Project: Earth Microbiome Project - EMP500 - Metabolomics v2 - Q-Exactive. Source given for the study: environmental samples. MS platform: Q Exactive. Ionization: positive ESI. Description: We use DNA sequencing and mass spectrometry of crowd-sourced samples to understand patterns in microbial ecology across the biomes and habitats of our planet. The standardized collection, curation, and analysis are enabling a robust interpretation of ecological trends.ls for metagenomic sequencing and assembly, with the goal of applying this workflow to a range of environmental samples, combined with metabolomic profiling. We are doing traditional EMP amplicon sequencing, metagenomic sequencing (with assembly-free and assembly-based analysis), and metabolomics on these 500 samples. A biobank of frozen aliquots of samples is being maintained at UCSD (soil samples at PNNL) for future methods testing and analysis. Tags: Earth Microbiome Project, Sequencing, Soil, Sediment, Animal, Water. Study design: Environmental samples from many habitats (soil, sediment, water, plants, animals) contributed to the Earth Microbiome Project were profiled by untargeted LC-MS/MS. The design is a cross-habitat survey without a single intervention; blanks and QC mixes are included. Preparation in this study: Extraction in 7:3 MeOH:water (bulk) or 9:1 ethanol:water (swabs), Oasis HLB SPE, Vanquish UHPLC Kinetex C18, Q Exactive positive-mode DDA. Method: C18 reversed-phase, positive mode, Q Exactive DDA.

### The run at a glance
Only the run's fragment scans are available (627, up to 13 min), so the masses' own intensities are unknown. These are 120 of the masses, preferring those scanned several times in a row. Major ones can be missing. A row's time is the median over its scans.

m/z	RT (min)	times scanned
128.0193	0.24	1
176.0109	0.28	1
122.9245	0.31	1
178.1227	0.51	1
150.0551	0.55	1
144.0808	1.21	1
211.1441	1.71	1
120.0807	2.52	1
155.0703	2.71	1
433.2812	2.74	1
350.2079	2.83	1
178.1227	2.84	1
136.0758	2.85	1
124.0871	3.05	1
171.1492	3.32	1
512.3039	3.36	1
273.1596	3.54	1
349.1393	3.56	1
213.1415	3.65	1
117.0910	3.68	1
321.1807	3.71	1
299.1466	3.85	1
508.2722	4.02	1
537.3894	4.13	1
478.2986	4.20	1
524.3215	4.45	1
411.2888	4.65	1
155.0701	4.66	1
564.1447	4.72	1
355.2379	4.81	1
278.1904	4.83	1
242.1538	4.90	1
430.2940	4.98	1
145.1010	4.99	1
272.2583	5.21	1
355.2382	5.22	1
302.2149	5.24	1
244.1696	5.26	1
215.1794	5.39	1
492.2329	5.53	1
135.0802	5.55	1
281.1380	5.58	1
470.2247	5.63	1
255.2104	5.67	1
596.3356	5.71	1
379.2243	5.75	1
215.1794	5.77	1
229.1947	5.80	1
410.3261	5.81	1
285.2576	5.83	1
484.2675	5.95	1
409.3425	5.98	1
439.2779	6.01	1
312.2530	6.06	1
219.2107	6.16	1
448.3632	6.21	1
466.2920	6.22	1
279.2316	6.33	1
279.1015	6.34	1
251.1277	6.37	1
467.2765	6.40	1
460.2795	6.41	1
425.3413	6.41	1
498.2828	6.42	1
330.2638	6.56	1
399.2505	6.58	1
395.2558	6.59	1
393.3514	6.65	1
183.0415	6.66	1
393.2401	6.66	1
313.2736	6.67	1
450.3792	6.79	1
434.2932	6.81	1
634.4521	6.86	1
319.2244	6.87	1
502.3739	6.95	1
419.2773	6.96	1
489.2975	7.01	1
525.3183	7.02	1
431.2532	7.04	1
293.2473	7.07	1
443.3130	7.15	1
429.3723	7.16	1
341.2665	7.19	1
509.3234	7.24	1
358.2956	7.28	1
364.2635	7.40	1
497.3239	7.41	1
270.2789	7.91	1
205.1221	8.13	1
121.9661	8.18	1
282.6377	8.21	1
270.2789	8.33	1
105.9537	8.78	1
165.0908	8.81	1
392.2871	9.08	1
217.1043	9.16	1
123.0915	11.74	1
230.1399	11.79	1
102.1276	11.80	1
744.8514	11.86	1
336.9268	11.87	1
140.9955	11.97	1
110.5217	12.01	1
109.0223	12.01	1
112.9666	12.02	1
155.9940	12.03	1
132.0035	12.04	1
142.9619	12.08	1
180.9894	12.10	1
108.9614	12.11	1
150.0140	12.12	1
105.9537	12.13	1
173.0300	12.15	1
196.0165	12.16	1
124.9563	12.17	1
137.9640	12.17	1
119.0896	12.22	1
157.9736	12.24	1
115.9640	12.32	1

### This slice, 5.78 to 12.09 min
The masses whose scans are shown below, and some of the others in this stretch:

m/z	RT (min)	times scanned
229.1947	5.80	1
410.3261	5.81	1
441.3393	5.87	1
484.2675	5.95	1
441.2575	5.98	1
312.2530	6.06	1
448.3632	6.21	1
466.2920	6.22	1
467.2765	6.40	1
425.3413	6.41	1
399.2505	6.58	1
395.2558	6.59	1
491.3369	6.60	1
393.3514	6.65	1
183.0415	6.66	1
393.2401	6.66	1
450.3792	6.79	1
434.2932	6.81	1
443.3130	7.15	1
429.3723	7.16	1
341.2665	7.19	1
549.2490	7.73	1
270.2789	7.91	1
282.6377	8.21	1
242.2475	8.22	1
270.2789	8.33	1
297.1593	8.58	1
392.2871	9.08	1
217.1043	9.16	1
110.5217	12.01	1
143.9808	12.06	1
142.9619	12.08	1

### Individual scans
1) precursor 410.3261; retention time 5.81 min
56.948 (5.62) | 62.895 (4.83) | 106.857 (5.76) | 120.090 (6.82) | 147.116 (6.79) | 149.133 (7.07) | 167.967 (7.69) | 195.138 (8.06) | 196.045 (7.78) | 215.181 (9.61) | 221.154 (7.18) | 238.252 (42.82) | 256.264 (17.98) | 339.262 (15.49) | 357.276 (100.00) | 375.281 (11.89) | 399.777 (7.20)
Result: Ion formula C24H44NO4+; adduct and structure open. This scan alone may not settle the call.

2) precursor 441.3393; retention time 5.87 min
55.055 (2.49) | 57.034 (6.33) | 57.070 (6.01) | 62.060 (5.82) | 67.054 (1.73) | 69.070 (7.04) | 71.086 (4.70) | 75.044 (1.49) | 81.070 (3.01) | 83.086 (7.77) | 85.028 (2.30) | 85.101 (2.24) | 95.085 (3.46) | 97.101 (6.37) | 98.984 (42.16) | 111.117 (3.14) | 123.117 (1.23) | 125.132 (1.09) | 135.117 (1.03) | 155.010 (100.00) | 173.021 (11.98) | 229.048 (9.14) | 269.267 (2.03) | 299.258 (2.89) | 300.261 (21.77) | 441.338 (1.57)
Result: By mass alone: 97.101 C7H13+, 83.086 C6H11+, 69.070 C5H9+, 62.060 C2H8NO+, 57.070 C4H9+, 57.034 C3H5O+.

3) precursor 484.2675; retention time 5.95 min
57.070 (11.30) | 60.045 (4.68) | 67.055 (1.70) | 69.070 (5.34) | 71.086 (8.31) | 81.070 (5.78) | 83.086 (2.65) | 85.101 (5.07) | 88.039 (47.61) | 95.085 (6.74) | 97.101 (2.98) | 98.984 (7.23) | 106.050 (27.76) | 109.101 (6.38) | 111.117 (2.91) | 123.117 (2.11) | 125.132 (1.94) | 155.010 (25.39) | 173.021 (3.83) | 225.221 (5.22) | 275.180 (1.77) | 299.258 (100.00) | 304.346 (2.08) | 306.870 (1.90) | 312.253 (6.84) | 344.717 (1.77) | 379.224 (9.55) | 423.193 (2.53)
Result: A weak lead: LPS 15:0, C21H42NO9P, [M+H]+.
Peaks:
379.224 = C18H36O6P+
312.253 = C18H34NO3+
299.258 = C18H35O3+
225.221 = C15H29O+
155.010 = C3H8O5P+
109.101 = C8H13+
106.050 = C3H8NO3+
98.984 = H4O4P+
95.085 = C7H11+
88.039 = C3H6NO2+
85.101 = C6H13+
81.070 = C6H9+
71.086 = C5H11+
69.070 = C5H9+
60.045 = C2H6NO+
57.070 = C4H9+

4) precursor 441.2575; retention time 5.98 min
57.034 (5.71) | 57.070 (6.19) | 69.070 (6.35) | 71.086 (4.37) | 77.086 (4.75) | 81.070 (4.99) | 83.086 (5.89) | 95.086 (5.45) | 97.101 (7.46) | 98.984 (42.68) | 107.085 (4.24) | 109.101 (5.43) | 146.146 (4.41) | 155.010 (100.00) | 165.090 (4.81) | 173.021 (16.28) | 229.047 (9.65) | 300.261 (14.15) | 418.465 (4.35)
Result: By mass alone: 109.101 C8H13+, 97.101 C7H13+, 95.086 C7H11+, 83.086 C6H11+, 69.070 C5H9+, 57.070 C4H9+, 57.034 C3H5O+.

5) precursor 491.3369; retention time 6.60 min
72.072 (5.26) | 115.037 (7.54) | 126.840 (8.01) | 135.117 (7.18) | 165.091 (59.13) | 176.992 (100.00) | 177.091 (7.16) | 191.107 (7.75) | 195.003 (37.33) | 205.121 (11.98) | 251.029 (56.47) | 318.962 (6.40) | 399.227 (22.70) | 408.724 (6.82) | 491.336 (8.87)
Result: Best ion formula, uncertain: C29H47O6+. This scan alone may not settle the call. Some main peaks are unassigned, so the spectrum may be mixed.

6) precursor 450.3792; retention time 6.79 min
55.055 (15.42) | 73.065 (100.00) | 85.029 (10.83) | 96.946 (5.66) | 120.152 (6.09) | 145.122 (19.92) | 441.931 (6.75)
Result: Likely formula C24H48O6 ([M+NH4]+, ion C24H52NO6+).
Ranked candidates for C24H48O6 [M+NH4]+:
1,6,11,16,21,26-hexaoxacyclotriacontane, C1CCOCCCCOCCCCOCCCCOCCCCOCCCCOC1 0.48
none of these 0.52
Peaks:
145.122 = C8H17O2+
85.029 = C4H5O2+
73.065 = C4H9O+
55.055 = C4H7+

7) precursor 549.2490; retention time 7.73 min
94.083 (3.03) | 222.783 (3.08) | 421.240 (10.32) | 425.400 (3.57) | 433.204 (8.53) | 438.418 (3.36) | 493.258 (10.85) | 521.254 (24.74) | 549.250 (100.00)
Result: Best ion formula, uncertain: C33H33N4O4+. This ion alone may not settle the call.
Peaks:
549.250 = precursor
521.254 = C32H33N4O3+ loss of CO
493.258 = C31H33N4O2+ loss of C2O2
433.204 = C30H27NO2+•
421.240 = C28H29N4+

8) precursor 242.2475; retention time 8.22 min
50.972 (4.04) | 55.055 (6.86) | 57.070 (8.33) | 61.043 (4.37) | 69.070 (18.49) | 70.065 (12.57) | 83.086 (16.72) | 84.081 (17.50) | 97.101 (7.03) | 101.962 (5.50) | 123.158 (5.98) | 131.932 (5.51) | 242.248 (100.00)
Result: Likely formula C15H31NO ([M+H]+, ion C15H32NO+).
Peaks:
242.248 = precursor
97.101 = C7H13+
84.081 = C5H10N+
83.086 = C6H11+
70.065 = C4H8N+
69.070 = C5H9+
57.070 = C4H9+
55.055 = C4H7+

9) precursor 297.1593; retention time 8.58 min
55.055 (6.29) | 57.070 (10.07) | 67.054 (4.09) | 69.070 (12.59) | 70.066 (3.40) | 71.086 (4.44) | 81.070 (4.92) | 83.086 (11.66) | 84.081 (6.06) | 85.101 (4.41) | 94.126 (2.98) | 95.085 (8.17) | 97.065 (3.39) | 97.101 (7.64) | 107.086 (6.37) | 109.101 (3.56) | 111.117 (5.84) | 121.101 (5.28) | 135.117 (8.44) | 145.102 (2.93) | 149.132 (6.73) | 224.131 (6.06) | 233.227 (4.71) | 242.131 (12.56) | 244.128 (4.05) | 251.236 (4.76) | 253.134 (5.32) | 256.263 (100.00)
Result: Best ion formula, uncertain: C18H21N2O2+. This spectrum alone may not be enough to confirm it. Some main peaks are unassigned, so the spectrum may be mixed.

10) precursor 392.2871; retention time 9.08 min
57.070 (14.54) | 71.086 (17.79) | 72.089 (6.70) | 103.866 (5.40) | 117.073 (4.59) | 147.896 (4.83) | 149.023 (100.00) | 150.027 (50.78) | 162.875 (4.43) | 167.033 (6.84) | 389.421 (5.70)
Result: By mass alone: 71.086 C5H11+, 57.070 C4H9+.

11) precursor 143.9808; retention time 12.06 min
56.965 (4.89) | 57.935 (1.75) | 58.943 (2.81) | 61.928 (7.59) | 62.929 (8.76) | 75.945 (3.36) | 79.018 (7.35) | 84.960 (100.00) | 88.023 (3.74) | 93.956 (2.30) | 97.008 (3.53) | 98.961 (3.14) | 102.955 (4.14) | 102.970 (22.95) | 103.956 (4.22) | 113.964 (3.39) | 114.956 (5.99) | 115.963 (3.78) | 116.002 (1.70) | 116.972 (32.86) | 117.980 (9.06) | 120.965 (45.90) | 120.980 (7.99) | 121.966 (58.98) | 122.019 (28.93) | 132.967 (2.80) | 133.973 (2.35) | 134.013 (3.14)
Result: Likely inorganic or metal-containing ion.

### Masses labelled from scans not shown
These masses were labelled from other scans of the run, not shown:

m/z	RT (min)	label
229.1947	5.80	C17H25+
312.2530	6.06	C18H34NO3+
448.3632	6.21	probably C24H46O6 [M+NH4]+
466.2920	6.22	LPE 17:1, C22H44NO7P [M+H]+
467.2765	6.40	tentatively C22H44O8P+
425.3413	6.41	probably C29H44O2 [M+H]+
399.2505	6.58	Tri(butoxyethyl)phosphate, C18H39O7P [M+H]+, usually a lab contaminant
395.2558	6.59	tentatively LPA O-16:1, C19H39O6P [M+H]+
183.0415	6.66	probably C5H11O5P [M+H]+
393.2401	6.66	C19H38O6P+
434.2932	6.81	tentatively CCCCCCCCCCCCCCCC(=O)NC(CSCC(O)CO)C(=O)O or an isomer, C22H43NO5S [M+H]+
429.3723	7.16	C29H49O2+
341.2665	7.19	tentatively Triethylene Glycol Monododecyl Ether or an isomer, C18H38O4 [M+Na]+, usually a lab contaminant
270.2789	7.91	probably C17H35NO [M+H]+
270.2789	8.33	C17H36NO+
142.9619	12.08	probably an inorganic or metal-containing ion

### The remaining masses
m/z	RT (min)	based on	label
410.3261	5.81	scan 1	probably C24H44NO4+
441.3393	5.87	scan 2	unlabelled
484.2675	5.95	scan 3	tentatively LPS 15:0, C21H42NO9P [M+H]+
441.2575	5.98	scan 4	unlabelled
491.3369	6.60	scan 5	tentatively C29H47O6+ (the spectrum may be mixed)
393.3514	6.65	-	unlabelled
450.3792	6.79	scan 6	probably C24H48O6 [M+NH4]+
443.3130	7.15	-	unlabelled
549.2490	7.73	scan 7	tentatively C33H33N4O4+
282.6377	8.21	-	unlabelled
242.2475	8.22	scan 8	probably C15H31NO [M+H]+
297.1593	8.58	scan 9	tentatively C18H21N2O2+ (the spectrum may be mixed)
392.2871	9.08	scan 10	unlabelled
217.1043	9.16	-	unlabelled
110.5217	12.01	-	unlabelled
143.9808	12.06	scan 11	probably an inorganic or metal-containing ion